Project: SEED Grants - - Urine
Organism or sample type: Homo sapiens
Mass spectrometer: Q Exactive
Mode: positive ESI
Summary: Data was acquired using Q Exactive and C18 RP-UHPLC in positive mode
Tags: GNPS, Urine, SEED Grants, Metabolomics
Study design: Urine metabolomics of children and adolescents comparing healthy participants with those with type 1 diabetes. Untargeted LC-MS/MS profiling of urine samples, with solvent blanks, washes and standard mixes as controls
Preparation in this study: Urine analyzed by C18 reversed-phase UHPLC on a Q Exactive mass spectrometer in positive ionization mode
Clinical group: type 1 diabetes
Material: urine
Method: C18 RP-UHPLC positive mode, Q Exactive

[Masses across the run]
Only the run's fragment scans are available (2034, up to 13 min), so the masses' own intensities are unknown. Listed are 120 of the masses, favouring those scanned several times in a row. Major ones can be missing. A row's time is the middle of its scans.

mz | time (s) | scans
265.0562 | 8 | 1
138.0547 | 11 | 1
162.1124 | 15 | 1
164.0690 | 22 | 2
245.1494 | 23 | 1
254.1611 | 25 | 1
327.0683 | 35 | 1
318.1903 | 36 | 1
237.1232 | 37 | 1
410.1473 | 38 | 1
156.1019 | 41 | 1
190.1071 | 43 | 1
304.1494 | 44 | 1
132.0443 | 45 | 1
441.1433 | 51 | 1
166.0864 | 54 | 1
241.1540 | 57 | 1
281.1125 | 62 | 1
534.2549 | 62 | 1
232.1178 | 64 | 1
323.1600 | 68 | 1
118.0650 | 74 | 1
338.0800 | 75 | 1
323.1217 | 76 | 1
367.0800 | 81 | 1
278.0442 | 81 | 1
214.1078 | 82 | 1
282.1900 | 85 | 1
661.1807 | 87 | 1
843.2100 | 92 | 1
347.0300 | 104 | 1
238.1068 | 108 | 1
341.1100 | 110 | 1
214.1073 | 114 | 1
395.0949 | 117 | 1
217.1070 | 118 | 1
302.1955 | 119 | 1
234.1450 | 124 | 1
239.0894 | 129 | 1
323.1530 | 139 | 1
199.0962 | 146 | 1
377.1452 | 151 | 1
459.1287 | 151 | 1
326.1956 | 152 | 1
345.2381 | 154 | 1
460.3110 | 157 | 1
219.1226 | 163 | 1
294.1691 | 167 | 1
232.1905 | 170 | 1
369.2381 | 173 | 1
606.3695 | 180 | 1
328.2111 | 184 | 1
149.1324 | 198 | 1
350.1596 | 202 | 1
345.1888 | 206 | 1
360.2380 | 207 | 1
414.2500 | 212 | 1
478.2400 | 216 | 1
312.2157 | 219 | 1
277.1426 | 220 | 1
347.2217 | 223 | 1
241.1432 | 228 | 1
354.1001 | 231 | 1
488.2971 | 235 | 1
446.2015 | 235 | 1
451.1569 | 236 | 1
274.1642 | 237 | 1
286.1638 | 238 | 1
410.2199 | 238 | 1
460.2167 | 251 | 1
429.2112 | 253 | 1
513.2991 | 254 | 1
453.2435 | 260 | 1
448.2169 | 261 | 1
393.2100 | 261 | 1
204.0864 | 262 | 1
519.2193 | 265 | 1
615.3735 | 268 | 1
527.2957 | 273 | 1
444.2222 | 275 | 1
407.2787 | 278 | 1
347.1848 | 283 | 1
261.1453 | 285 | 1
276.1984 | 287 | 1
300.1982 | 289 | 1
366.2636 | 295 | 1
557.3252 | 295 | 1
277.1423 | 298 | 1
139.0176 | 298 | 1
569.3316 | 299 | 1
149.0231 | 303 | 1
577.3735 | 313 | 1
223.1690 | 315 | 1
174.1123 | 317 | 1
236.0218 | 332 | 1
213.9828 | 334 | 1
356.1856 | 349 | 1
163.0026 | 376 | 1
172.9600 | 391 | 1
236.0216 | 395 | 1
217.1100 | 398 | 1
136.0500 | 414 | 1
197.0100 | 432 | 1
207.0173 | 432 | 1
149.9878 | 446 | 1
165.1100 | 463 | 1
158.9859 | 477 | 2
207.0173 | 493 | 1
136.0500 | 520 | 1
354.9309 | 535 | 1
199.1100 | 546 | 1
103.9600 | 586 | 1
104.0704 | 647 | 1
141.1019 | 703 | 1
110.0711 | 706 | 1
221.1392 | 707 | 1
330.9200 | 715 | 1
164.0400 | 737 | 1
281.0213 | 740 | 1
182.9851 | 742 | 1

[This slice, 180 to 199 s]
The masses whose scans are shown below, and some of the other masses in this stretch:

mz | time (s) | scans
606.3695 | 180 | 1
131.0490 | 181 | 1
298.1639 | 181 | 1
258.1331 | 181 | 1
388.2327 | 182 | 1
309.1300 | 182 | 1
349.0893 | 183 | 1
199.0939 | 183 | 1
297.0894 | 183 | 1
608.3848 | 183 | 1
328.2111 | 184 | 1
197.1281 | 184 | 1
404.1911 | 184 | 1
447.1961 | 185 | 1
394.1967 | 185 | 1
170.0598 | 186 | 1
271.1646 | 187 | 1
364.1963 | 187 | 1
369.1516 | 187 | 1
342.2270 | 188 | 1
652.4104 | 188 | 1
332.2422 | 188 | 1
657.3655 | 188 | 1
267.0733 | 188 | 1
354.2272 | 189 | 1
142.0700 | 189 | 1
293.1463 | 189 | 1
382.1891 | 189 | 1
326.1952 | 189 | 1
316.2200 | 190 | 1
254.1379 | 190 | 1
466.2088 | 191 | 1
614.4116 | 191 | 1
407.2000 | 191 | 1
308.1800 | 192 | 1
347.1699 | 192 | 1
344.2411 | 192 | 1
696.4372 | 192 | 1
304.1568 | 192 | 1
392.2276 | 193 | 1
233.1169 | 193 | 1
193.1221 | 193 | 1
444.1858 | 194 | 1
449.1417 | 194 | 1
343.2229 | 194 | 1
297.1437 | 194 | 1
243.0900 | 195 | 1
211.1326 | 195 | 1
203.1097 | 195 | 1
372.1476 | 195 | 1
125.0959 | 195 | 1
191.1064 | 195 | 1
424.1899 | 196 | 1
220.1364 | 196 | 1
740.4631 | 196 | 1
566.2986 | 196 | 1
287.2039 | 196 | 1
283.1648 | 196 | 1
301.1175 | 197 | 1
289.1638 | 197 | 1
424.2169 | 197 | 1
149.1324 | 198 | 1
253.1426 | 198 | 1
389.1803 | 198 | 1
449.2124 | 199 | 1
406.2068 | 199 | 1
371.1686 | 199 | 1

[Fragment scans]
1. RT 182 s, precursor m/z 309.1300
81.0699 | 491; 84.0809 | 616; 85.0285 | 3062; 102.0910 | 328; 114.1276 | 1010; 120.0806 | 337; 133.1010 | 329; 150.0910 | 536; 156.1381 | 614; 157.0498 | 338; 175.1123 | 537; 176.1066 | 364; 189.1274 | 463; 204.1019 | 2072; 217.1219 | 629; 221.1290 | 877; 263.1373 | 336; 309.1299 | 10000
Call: Low-mass fragments fit 156.1381 C9H18NO+, 150.0910 C9H12NO+, 133.1010 C10H13+, 102.0910 C5H12NO+, 85.0285 C4H5O2+, 84.0809 C5H10N+, 81.0699 C6H9+. Possible markers: 84.0809 (lysine or pipecolate immonium).

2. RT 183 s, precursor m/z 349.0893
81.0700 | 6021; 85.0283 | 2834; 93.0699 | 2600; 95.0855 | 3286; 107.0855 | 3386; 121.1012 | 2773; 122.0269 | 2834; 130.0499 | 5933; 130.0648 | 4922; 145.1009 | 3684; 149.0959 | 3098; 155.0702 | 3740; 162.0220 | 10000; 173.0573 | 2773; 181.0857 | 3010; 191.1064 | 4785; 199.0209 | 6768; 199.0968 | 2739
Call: C15H18NaO8+; most likely C15H18O8 as [M+Na]+. No structure assigned.
Peaks: 199.0968 = C10H15O4+ (C5H3NaO4 lost); 199.0209 = C6H8NaO6+ (C9H10O2 lost); 191.1064 = C12H15O2+ (C3H3NaO6 lost); 181.0857 = C10H13O3+ (C5H5NaO5 lost); 173.0573 = C9H10NaO2+ (C6H8O6 lost); 155.0702 = C8H11O3+ (C7H7NaO5 lost); 149.0959 = C10H13O+ (C5H5NaO7 lost); 145.1009 = C11H13+; 121.1012 = C9H13+; 107.0855 = C8H11+; 95.0855 = C7H11+; 93.0699 = C7H9+; 85.0283 = C4H5O2+; 81.0700 = C6H9+

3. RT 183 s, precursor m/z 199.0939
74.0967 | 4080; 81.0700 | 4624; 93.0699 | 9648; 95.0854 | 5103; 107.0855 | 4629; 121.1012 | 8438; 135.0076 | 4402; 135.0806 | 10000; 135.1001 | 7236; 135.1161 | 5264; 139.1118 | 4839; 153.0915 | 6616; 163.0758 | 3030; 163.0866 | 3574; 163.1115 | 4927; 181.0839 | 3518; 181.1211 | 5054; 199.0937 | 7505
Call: Losses from the precursor: H2O to 181.0839.

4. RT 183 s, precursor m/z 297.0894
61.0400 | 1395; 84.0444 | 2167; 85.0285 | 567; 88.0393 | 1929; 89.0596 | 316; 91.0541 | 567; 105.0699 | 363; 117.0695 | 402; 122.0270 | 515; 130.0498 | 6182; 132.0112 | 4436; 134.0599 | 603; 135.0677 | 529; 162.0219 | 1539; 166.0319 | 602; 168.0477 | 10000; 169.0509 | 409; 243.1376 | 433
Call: Losses from the precursor: C5H7NO3 to 168.0477. Low-mass fragments fit 130.0498 C5H8NO3+, 91.0541 C7H7+, 88.0393 C3H6NO2+, 85.0285 C4H5O2+, 84.0444 C4H6NO+. Possible markers: 84.0444 (glutamate or glutamine fragment). Ranked ion formulas (unconfirmed): C13H17N2O4S+, score 0.34.

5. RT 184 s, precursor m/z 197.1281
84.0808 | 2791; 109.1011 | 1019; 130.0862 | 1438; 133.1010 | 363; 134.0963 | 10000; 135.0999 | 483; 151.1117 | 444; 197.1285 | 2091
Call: Composition C10H17N2O2+; not identified further.
Peaks: 197.1285 = C10H17N2O2+ precursor; 134.0963 = C9H12N+ (CH5NO2 lost); 130.0862 = C6H12NO2+ (C4H5N lost); 109.1011 = C8H13+ (C2H4N2O2 lost); 84.0808 = C5H10N+ (C5H7NO2 lost)

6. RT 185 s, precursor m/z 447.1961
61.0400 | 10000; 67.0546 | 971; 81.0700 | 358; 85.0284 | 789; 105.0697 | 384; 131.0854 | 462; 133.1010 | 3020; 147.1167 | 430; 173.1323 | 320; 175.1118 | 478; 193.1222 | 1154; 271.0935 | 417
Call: C19H31N2O10+; most likely C19H30N2O10 as [M+H]+. No structure assigned. A better scan would help confirm this.
Peaks: 193.1222 = C12H17O2+; 175.1118 = C12H15O+; 147.1167 = C11H15+; 133.1010 = C10H13+; 131.0854 = C10H11+; 85.0284 = C4H5O2+; 67.0546 = C5H7+

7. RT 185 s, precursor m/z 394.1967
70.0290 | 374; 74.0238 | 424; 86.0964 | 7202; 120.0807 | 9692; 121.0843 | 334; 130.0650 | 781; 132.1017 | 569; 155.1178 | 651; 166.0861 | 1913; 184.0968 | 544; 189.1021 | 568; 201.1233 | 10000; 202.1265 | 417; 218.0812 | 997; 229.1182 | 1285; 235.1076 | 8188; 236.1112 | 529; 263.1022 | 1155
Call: Tentatively Leu-Phe-Asp, CC(C)CC(N)C(=O)NC(Cc1ccccc1)C(=O)NC(CC(=O)O)C(=O)O or a related isomer (C19H27N3O6, [M+H]+).
Peaks: 263.1022 = C13H15N2O4+ (C6H13NO2 lost); 235.1076 = C12H15N2O3+ (C7H13NO3 lost); 229.1182 = C10H17N2O4+ (C9H11NO2 lost); 218.0812 = C12H12NO3+ (C7H16N2O3 lost); 201.1233 = C9H17N2O3+ (C10H11NO3 lost); 189.1021 = C11H13N2O+; 184.0968 = C9H14NO3+; 166.0861 = C9H12NO2+; 155.1178 = C8H15N2O+; 132.1017 = C6H14NO2+; 130.0650 = C9H8N+; 120.0807 = C8H10N+; 86.0964 = C5H12N+; 74.0238 = C2H4NO2+

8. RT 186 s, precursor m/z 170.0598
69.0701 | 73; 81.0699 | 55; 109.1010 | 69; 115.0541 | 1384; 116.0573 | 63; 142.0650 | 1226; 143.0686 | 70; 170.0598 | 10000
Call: Composition C11H8NO+; not identified further.
Peaks: 170.0598 = C11H8NO+ precursor; 142.0650 = C10H8N+ (CO lost); 115.0541 = C9H7+ (C2HNO lost)

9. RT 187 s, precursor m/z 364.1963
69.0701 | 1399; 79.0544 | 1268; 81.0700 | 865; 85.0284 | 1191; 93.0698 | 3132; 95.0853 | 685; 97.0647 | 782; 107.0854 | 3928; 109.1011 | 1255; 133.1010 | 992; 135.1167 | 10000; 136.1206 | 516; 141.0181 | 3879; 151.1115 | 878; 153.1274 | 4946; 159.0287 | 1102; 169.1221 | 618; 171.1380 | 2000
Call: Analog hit: 2-(hydroxymethyl)-6-[4-(hydroxymethyl)-1-propan-2-ylcyclohex-3-en-1-yl]oxyoxane-3,4,5-triol | CC(C)C1(OC2OC(CO)C(O)C(O)C2O)CC=C(CO)CC1 | [M+NH4]+ | delta +13.9793 | +O -H2. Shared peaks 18, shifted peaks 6. That gives C16H26O8 ([M+NH4]+). Most simply CH2 oxidized to a carbonyl, position undetermined. The formula is firmer than the structure.
Peaks: 159.0287 = C6H7O5+; 153.1274 = C10H17O+; 151.1115 = C10H15O+; 141.0181 = C6H5O4+; 135.1167 = C10H15+; 133.1010 = C10H13+; 109.1011 = C8H13+; 107.0854 = C8H11+; 97.0647 = C6H9O+; 95.0853 = C7H11+; 93.0698 = C7H9+; 85.0284 = C4H5O2+; 81.0700 = C6H9+; 79.0544 = C6H7+; 69.0701 = C5H9+

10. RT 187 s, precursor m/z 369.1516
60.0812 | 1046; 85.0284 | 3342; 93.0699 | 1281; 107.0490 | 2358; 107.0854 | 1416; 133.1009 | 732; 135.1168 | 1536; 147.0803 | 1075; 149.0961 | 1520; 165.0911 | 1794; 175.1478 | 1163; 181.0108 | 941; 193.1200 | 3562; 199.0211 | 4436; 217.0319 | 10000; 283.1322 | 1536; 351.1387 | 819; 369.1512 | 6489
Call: Elutes with scan 9, and the two masses fit one molecule, C16H26O8, as [M+NH4]+ there and [M+Na]+ here. So this ion is probably C16H26NaO8+.
Peaks: 369.1512 = C16H26NaO8+ precursor; 217.0319 = C6H10NaO7+ (C10H16O lost); 199.0211 = C6H8NaO6+ (C10H18O2 lost); 193.1200 = C10H18NaO2+ (C6H8O6 lost); 181.0108 = C6H6NaO5+ (C10H20O3 lost); 175.1478 = C13H19+ (C3H7NaO8 lost); 165.0911 = C10H13O2+; 149.0961 = C10H13O+; 147.0803 = C10H11O+; 135.1168 = C10H15+; 133.1009 = C10H13+; 107.0854 = C8H11+; 107.0490 = C7H7O+; 93.0699 = C7H9+; 85.0284 = C4H5O2+

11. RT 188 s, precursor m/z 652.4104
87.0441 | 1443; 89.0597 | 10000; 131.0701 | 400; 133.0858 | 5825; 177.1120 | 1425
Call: Level 3: C28H58O15 | [M+NH4]+ | HO-PEG14-OH or isomer | OCCOCCOCCOCCOCCOCCOCCOCCOCCOCCOCCOCCOCCOCCO.
Peaks: 177.1120 = C8H17O4+; 133.0858 = C6H13O3+; 131.0701 = C6H11O3+; 89.0597 = C4H9O2+; 87.0441 = C4H7O2+

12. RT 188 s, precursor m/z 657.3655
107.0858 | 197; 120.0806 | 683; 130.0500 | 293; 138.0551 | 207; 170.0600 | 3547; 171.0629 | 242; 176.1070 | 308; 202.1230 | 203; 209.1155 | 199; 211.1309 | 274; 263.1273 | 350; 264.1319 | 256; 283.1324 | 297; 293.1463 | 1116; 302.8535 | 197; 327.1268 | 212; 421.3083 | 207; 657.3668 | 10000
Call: Comes out with scan 11, and the two masses fit one molecule, C28H58O15, as [M+NH4]+ there and [M+Na]+ here. From this scan alone: Low-mass fragments fit 138.0551 C7H8NO2+, 130.0500 C5H8NO3+, 120.0806 C8H10N+, 107.0858 C8H11+. Possible markers: 120.0806 (phenylalanine immonium).

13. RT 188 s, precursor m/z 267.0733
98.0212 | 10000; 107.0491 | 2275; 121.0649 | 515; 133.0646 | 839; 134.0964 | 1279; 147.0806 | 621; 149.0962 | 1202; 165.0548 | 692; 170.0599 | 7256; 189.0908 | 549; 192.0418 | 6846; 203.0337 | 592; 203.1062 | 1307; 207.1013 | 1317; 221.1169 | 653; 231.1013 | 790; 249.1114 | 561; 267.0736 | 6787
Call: C13H12N2NaO3+; most likely C13H12N2O3 as [M+Na]+. No structure assigned.
Peaks: 267.0736 = C13H12N2NaO3+ precursor; 192.0418 = C11H7NNaO+ (C2H5NO2 lost); 170.0599 = C11H8NO+ (C2H4NNaO2 lost); 165.0548 = C9H9O3+ (C4H3N2Na lost); 147.0806 = C10H11O+ (C3HN2NaO2 lost); 133.0646 = C9H9O+ (C4H3N2NaO2 lost); 121.0649 = C8H9O+ (C5H3N2NaO2 lost); 107.0491 = C7H7O+ (C6H5N2NaO2 lost); 98.0212 = C2H5NNaO2+ (C11H7NO lost)
Structure candidates for C13H12N2O3 [M+Na]+, most likely first: Indolyl-3-acryloylglycine, O=C(O)CNC(=O)C=Cc1c[nH]c2ccccc12 0.18; 2-[3-(1H-indol-2-yl)prop-2-enoylamino]acetic acid, O=C(O)CNC(=O)C=Cc1cc2ccccc2[nH]1 0.18; other 0.64

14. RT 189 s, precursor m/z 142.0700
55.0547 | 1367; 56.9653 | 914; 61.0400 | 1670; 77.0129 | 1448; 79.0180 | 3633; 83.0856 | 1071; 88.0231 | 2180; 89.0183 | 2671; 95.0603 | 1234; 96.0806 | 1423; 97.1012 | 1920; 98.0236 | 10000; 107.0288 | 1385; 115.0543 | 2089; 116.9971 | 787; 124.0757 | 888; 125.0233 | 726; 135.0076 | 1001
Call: Low-mass fragments fit 96.0806 C6H10N+, 83.0856 C6H11+, 55.0547 C4H7+.

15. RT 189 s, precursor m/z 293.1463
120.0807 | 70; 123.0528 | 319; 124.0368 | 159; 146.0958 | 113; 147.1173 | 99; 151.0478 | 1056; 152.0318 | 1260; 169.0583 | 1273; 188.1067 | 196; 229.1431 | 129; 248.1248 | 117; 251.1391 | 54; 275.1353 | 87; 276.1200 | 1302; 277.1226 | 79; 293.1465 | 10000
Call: Composition C13H22N2NaO4+; not identified further. Likely class: Carboxylic acids and derivatives.
Peaks: 293.1465 = C13H22N2NaO4+ precursor; 276.1200 = C13H19NNaO4+ (NH3 lost); 275.1353 = C13H20N2NaO3+ (H2O lost); 251.1391 = C13H19N2O3+; 248.1248 = C12H19NNaO3+ (CH3NO lost); 229.1431 = C12H21O4+ (CHN2Na lost); 188.1067 = C12H14NO+; 169.0583 = C5H10N2NaO3+ (C8H12O lost); 152.0318 = C5H7NNaO3+ (C8H15NO lost); 151.0478 = C5H8N2NaO2+ (C8H14O2 lost); 147.1173 = C11H15+ (C2H7N2NaO4 lost); 146.0958 = C10H12N+; 124.0368 = C4H7NNaO2+ (C9H15NO2 lost); 123.0528 = C4H8N2NaO+ (C9H14O3 lost); 120.0807 = C8H10N+ (C5H12NNaO4 lost)

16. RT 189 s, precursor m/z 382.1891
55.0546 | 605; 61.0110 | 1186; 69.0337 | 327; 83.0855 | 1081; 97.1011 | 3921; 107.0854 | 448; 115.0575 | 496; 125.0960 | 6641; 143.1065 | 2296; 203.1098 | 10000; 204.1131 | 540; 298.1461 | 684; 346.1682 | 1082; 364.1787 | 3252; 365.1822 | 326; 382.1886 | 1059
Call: Ion formula probably C16H32NO7S+.
Peaks: 382.1886 = C16H32NO7S+ precursor; 364.1787 = C16H30NO6S+ (H2O lost); 346.1682 = C16H28NO5S+ (2 H2O lost); 298.1461 = C15H24NO3S+; 203.1098 = C10H19O2S+ (C6H13NO5 lost); 143.1065 = C8H15O2+; 125.0960 = C8H13O+; 115.0575 = C6H11S+; 107.0854 = C8H11+; 97.1011 = C7H13+; 83.0855 = C6H11+; 61.0110 = C2H5S+; 55.0546 = C4H7+

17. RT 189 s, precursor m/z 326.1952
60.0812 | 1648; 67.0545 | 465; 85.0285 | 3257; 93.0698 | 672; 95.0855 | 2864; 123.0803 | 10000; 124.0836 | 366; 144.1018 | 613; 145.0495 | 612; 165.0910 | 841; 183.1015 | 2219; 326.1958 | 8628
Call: Tentatively the lipid CAR 10:3;O (C17H27NO5, [M+H]+).
Peaks: 326.1958 = C17H28NO5+ precursor; 183.1015 = C10H15O3+ (C7H13NO2 lost); 165.0910 = C10H13O2+ (C7H15NO3 lost); 145.0495 = C6H9O4+ (C11H19NO lost); 144.1018 = C7H14NO2+ (C10H14O3 lost); 123.0803 = C8H11O+; 95.0855 = C7H11+; 93.0698 = C7H9+; 85.0285 = C4H5O2+; 67.0545 = C5H7+; 60.0812 = C3H10N+

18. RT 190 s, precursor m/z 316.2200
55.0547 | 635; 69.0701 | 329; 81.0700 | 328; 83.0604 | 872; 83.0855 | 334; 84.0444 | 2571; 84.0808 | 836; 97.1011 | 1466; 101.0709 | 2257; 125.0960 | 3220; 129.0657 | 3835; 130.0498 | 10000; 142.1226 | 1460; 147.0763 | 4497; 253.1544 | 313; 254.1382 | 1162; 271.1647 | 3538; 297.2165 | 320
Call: Low-mass fragments fit 101.0709 C4H9N2O+, 97.1011 C7H13+, 84.0808 C5H10N+, 84.0444 C4H6NO+, 83.0604 C4H7N2+, 55.0547 C4H7+. Possible markers: 84.0444 (glutamate or glutamine fragment).

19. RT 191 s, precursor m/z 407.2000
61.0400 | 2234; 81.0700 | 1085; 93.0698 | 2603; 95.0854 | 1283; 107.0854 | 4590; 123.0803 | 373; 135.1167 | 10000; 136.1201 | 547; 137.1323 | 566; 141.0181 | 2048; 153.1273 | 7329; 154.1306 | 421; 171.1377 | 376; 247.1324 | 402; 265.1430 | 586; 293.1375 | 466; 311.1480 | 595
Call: Low-mass fragments fit 153.1273 C10H17O+, 137.1323 C10H17+, 135.1167 C10H15+, 107.0854 C8H11+, 95.0854 C7H11+, 93.0698 C7H9+, 81.0700 C6H9+.

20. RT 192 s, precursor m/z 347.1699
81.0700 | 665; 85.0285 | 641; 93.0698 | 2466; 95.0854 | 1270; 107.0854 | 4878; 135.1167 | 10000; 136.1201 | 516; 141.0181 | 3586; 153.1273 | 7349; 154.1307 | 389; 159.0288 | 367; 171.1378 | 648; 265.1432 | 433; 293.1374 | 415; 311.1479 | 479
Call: Appears at about the same time as scan 9, and together they fit one molecule, C16H26O8, as [M+NH4]+ there and [M+H]+ here. So this ion is probably C16H27O8+.
Peaks: 311.1479 = C16H23O6+ (2 H2O lost); 293.1374 = C16H21O5+ (3 H2O lost); 265.1432 = C15H21O4+; 171.1378 = C10H19O2+ (C6H8O6 lost); 153.1273 = C10H17O+ (C6H10O7 lost); 141.0181 = C6H5O4+; 135.1167 = C10H15+; 107.0854 = C8H11+; 95.0854 = C7H11+; 93.0698 = C7H9+; 85.0285 = C4H5O2+; 81.0700 = C6H9+

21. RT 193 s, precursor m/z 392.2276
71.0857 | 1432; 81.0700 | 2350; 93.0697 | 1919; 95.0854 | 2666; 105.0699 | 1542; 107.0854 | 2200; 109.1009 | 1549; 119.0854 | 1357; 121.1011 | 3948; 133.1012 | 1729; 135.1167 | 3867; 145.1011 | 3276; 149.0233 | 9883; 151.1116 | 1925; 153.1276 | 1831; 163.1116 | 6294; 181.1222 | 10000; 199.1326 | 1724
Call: C18H34NO8+; most likely C18H30O8 as [M+NH4]+. No structure assigned.
Peaks: 199.1326 = C11H19O3+ (C7H15NO5 lost); 181.1222 = C11H17O2+; 163.1116 = C11H15O+; 153.1276 = C10H17O+; 151.1116 = C10H15O+; 149.0233 = C8H5O3+; 145.1011 = C11H13+; 135.1167 = C10H15+; 133.1012 = C10H13+; 121.1011 = C9H13+; 119.0854 = C9H11+; 109.1009 = C8H13+; 107.0854 = C8H11+; 105.0699 = C8H9+; 95.0854 = C7H11+; 93.0697 = C7H9+; 81.0700 = C6H9+; 71.0857 = C5H11+

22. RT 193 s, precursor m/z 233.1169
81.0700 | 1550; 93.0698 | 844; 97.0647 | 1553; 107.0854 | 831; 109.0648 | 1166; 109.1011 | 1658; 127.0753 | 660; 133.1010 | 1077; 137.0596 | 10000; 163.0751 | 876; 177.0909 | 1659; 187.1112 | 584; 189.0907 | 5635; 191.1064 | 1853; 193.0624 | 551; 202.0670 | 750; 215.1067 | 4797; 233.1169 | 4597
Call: Composition C14H17O3+; not identified further.
Peaks: 233.1169 = C14H17O3+ precursor; 215.1067 = C14H15O2+ (H2O lost); 191.1064 = C12H15O2+ (C2H2O lost); 189.0907 = C12H13O2+ (C2H4O lost); 187.1112 = C13H15O+ (CH2O2 lost); 177.0909 = C11H13O2+ (C3H4O lost); 163.0751 = C10H11O2+ (C4H6O lost); 137.0596 = C8H9O2+ (C6H8O lost); 133.1010 = C10H13+ (C4H4O3 lost); 127.0753 = C7H11O2+ (C7H6O lost); 109.1011 = C8H13+ (C6H4O3 lost); 109.0648 = C7H9O+ (C7H8O2 lost); 107.0854 = C8H11+ (C6H6O3 lost); 97.0647 = C6H9O+ (C8H8O2 lost); 93.0698 = C7H9+ (C7H8O3 lost); 81.0700 = C6H9+ (C8H8O3 lost)

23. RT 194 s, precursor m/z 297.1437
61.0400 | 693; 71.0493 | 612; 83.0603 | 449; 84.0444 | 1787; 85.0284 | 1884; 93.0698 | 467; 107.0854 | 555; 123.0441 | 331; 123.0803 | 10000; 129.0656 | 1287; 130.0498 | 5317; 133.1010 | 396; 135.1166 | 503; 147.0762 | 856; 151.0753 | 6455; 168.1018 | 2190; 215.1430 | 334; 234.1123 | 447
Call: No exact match. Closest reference: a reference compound, CC=CC=CC(=O)NC(CCC(N)=O)C(=O)O ([M+H]+ 241.1183), shifted by +56.0262 (+C3H4O). 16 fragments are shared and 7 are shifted. So [M+H]+ of C14H20N2O5. The link is tentative.
Peaks: 168.1018 = C9H14NO2+ (C5H7NO3 lost); 151.0753 = C9H11O2+ (C5H10N2O3 lost); 147.0762 = C5H11N2O3+ (C9H10O2 lost); 130.0498 = C5H8NO3+ (C9H13NO2 lost); 129.0656 = C5H9N2O2+ (C9H12O3 lost); 123.0803 = C8H11O+ (C6H10N2O4 lost); 123.0441 = C7H7O2+ (C7H14N2O3 lost); 107.0854 = C8H11+ (C6H10N2O5 lost); 85.0284 = C4H5O2+; 84.0444 = C4H6NO+; 83.0603 = C4H7N2+; 71.0493 = C4H7O+

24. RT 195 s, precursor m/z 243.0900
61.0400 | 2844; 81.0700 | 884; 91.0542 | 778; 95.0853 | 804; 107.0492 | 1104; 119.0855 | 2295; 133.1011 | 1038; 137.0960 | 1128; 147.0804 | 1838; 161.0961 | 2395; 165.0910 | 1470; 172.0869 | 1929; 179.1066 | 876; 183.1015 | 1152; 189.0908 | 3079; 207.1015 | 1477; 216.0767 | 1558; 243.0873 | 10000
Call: Low-mass fragments fit 137.0960 C9H13O+, 133.1011 C10H13+, 119.0855 C9H11+, 107.0492 C7H7O+, 95.0853 C7H11+, 91.0542 C7H7+, 81.0700 C6H9+. Possible markers: 91.0542 (benzyl or tropylium).

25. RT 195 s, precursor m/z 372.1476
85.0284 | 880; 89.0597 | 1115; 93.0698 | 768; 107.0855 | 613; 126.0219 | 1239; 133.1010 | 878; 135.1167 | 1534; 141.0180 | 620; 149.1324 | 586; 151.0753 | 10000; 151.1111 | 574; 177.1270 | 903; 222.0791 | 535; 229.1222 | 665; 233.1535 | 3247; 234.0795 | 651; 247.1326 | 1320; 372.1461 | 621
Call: C17H26NO6S+; most likely C17H25NO6S as [M+H]+. No structure assigned. Likely class: Benzopyrans.
Peaks: 372.1461 = C17H26NO6S+ precursor; 247.1326 = C15H19O3+ (C2H7NO3S lost); 234.0795 = C9H16NO4S+ (C8H10O2 lost); 233.1535 = C15H21O2+ (C2H5NO4S lost); 229.1222 = C15H17O2+; 222.0791 = C8H16NO4S+ (C9H10O2 lost); 177.1270 = C12H17O+ (C5H9NO5S lost); 151.1111 = C10H15O+; 151.0753 = C9H11O2+; 149.1324 = C11H17+; 141.0180 = C6H5O4+; 135.1167 = C10H15+; 133.1010 = C10H13+; 126.0219 = C2H8NO3S+; 107.0855 = C8H11+; 93.0698 = C7H9+; 89.0597 = C4H9O2+; 85.0284 = C4H5O2+
Structure candidates for C17H25NO6S [M+H]+, most likely first: Cc1c(O)cc2c(c1C)OC(C)(CCC(=O)NCCS(=O)(=O)O)CC2 (in silico) 0.21; other 0.79

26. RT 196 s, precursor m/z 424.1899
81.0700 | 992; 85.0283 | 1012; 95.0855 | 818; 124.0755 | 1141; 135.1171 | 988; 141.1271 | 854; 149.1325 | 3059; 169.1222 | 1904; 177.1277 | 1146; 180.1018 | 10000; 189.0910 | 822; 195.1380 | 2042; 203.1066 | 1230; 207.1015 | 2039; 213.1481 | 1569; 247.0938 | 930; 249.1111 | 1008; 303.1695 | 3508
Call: Ranked ion formulas (unconfirmed): C20H30N3O5S+, score 0.55. The first would be C20H29N3O5S as [M+H]+. Under C20H30N3O5S+: fragments: 303.1695 C17H23N2O3+, 249.1111 C14H17O4+, 213.1481 C12H21O3+, 207.1015 C12H15O3+, 203.1066 C13H15O2+, 195.1380 C12H19O2+, 189.0910 C12H13O2+, 180.1018 C10H14NO2+, 177.1277 C12H17O+, 169.1222 C10H17O2+, 149.1325 C11H17+, 141.1271 C9H17O+, 135.1171 C10H15+, 124.0755 C7H10NO+, 95.0855 C7H11+, 85.0283 C4H5O2+, 81.0700 C6H9+.

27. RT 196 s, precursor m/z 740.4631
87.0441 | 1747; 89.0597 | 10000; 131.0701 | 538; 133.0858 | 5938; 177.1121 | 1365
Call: Likely HO-PEG16-OH, OCCOCCOCCOCCOCCOCCOCCOCCOCCOCCOCCOCCOCCOCCOCCOCCO (C32H66O17, [M+NH4]+).
Peaks: 177.1121 = C8H17O4+ (*CCOCCOCCOCCO); 133.0858 = C6H13O3+ (*CCOCCOCCO); 131.0701 = C6H11O3+; 89.0597 = C4H9O2+ (*CCOCCO); 87.0441 = C4H7O2+
Structure candidates for C32H66O17 [M+NH4]+, most likely first: HO-PEG16-OH, OCCOCCOCCOCCOCCOCCOCCOCCOCCOCCOCCOCCOCCOCCOCCOCCO 0.84; other 0.16

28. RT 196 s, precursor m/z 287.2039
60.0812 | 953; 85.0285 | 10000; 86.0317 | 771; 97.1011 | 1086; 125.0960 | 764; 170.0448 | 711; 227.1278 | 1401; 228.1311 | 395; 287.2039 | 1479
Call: Composition C15H28NO4+; not identified further. The selected precursor is its M+1 isotope peak.

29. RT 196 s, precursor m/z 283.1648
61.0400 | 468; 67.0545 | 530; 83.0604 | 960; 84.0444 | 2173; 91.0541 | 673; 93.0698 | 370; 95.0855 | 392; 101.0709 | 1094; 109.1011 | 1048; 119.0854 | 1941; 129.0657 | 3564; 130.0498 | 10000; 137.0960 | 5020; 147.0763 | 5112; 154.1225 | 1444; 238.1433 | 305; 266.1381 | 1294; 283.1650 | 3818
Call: Composition C14H23N2O4+; not identified further.
Peaks: 283.1650 = C14H23N2O4+ precursor; 266.1381 = C14H20NO4+ (NH3 lost); 154.1225 = C9H16NO+ (C5H7NO3 lost); 147.0763 = C5H11N2O3+ (C9H12O lost); 137.0960 = C9H13O+ (C5H10N2O3 lost); 130.0498 = C5H8NO3+ (C9H15NO lost); 129.0657 = C5H9N2O2+ (C9H14O2 lost); 119.0854 = C9H11+ (C5H12N2O4 lost); 109.1011 = C8H13+ (C6H10N2O4 lost); 101.0709 = C4H9N2O+ (C10H14O3 lost); 91.0541 = C7H7+ (C7H16N2O4 lost); 84.0444 = C4H6NO+ (C10H17NO3 lost); 83.0604 = C4H7N2+; 67.0545 = C5H7+

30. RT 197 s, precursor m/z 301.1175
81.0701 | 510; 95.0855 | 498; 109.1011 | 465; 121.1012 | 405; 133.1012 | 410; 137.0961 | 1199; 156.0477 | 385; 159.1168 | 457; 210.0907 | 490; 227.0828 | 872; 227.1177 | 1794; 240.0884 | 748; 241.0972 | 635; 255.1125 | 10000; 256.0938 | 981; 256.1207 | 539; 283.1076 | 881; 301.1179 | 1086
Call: C16H17N2O4+; most likely C16H16N2O4 as [M+H]+. No structure assigned.
Peaks: 301.1179 = C16H17N2O4+ precursor; 283.1076 = C16H15N2O3+ (H2O lost); 255.1125 = C15H15N2O2+ (CH2O2 lost); 241.0972 = C14H13N2O2+ (C2H4O2 lost); 227.1177 = C14H15N2O+ (C2H2O3 lost); 210.0907 = C14H12NO+ (C2H5NO3 lost); 159.1168 = C12H15+ (C4H2N2O4 lost); 137.0961 = C9H13O+ (C7H4N2O3 lost); 133.1012 = C10H13+ (C6H4N2O4 lost); 121.1012 = C9H13+ (C7H4N2O4 lost); 109.1011 = C8H13+ (C8H4N2O4 lost); 95.0855 = C7H11+; 81.0701 = C6H9+

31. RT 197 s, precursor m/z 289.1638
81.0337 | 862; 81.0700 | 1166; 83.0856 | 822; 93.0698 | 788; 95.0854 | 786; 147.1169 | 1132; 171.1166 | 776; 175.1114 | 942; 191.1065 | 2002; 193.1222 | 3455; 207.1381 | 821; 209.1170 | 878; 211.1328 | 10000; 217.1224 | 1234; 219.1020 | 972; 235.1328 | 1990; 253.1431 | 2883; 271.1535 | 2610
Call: C14H25O6+; most likely C14H24O6 as [M+H]+. No structure assigned.
Peaks: 271.1535 = C14H23O5+ (H2O lost); 253.1431 = C14H21O4+ (2 H2O lost); 235.1328 = C14H19O3+ (3 H2O lost); 219.1020 = C13H15O3+; 217.1224 = C14H17O2+; 211.1328 = C12H19O3+ (C2H6O3 lost); 209.1170 = C12H17O3+; 207.1381 = C13H19O2+; 193.1222 = C12H17O2+; 191.1065 = C12H15O2+; 175.1114 = C12H15O+; 171.1166 = C13H15+; 147.1169 = C11H15+; 95.0854 = C7H11+ (C7H14O6 lost); 93.0698 = C7H9+ (C7H16O6 lost); 83.0856 = C6H11+; 81.0700 = C6H9+; 81.0337 = C5H5O+

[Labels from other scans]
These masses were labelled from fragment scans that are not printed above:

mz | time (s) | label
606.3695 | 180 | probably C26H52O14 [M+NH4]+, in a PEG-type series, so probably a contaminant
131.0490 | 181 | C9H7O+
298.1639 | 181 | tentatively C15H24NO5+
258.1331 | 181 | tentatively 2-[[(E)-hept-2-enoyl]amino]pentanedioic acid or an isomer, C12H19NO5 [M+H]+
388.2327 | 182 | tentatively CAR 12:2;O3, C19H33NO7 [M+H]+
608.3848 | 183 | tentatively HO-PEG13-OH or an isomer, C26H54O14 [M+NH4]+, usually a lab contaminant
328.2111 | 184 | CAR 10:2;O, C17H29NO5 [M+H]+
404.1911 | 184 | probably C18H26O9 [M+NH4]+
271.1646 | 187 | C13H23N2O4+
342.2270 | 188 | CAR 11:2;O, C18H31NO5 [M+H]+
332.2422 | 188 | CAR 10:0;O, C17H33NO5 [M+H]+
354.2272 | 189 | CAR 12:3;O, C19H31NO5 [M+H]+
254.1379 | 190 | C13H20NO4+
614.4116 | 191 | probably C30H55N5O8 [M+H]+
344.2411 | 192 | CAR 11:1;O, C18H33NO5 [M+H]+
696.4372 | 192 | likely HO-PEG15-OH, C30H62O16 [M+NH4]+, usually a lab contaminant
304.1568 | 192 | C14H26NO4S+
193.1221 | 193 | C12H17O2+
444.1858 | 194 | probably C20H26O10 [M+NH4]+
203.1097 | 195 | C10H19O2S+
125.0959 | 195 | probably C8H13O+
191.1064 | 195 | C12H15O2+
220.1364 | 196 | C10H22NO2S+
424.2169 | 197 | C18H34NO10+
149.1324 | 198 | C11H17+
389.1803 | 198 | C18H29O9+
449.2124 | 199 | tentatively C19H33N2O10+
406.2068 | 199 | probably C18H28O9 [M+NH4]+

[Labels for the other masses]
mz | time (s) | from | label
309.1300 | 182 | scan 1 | unknown
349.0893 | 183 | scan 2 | probably C15H18O8 [M+Na]+
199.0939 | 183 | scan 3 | unknown
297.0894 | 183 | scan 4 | unknown
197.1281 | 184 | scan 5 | C10H17N2O2+
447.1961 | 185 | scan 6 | probably C19H30N2O10 [M+H]+
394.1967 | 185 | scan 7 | tentatively Leu-Phe-Asp or an isomer, C19H27N3O6 [M+H]+
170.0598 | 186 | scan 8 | C11H8NO+
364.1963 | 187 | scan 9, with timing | probably [M+NH4]+ of the molecule that gives 347.1699 (C16H26O8)
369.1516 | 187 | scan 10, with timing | probably [M+Na]+ of the molecule that gives 347.1699 (C16H26O8)
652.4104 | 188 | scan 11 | tentatively HO-PEG14-OH or an isomer, C28H58O15 [M+NH4]+, usually a lab contaminant
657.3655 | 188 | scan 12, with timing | probably [M+Na]+ of the molecule that gives 652.4104 (tentatively HO-PEG14-OH or an isomer), usually a lab contaminant
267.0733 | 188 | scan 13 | probably C13H12N2O3 [M+Na]+
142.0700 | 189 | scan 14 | unknown
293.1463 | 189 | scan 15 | C13H22N2NaO4+
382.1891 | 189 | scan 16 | tentatively C16H32NO7S+
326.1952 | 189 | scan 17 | tentatively CAR 10:3;O, C17H27NO5 [M+H]+
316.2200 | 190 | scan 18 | unknown
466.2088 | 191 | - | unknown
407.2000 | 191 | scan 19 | unknown
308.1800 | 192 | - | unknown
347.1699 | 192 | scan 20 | probably C16H26O8 [M+H]+
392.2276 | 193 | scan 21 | probably C18H30O8 [M+NH4]+
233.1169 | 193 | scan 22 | C14H17O3+
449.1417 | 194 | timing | probably [M+Na]+ of the molecule that gives 444.1858 (C20H26O10)
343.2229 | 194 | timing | probably [M+NH4]+ of the molecule that gives 326.1952 (tentatively CAR 10:3;O)
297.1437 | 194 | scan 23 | probably C14H20N2O5 [M+H]+
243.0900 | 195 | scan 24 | unknown
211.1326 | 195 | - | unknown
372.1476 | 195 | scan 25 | probably C17H25NO6S [M+H]+
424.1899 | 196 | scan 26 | unknown
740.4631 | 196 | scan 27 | likely HO-PEG16-OH, C32H66O17 [M+NH4]+, usually a lab contaminant
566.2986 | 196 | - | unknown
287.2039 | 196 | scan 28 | perhaps an isotope peak of C15H28NO4+
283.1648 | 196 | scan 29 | C14H23N2O4+
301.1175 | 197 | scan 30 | probably C16H16N2O4 [M+H]+
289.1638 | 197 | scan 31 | probably C14H24O6 [M+H]+
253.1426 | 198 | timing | probably [M+H-2H2O]+ of the molecule that gives 289.1638 (C14H24O6)
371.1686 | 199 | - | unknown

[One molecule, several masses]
- At 188 s, 2 masses probably come from one molecule, tentatively HO-PEG14-OH or an isomer (C28H58O15), usually a lab contaminant: 652.4104 [M+NH4]+ and 657.3655 [M+Na]+.
- At 189 s, 2 masses probably come from one molecule, tentatively CAR 10:3;O (C17H27NO5): 326.1952 [M+H]+ and 343.2229 [M+NH4]+.
- At 192 s, 3 masses probably come from one molecule, C16H26O8: 347.1699 [M+H]+, 369.1516 [M+Na]+ and 364.1963 [M+NH4]+.
- At 194 s, 2 masses probably come from one molecule, C20H26O10: 444.1858 [M+NH4]+ and 449.1417 [M+Na]+.
- At 197 s, 2 masses probably come from one molecule, C14H24O6: 289.1638 [M+H]+ and 253.1426 [M+H-2H2O]+.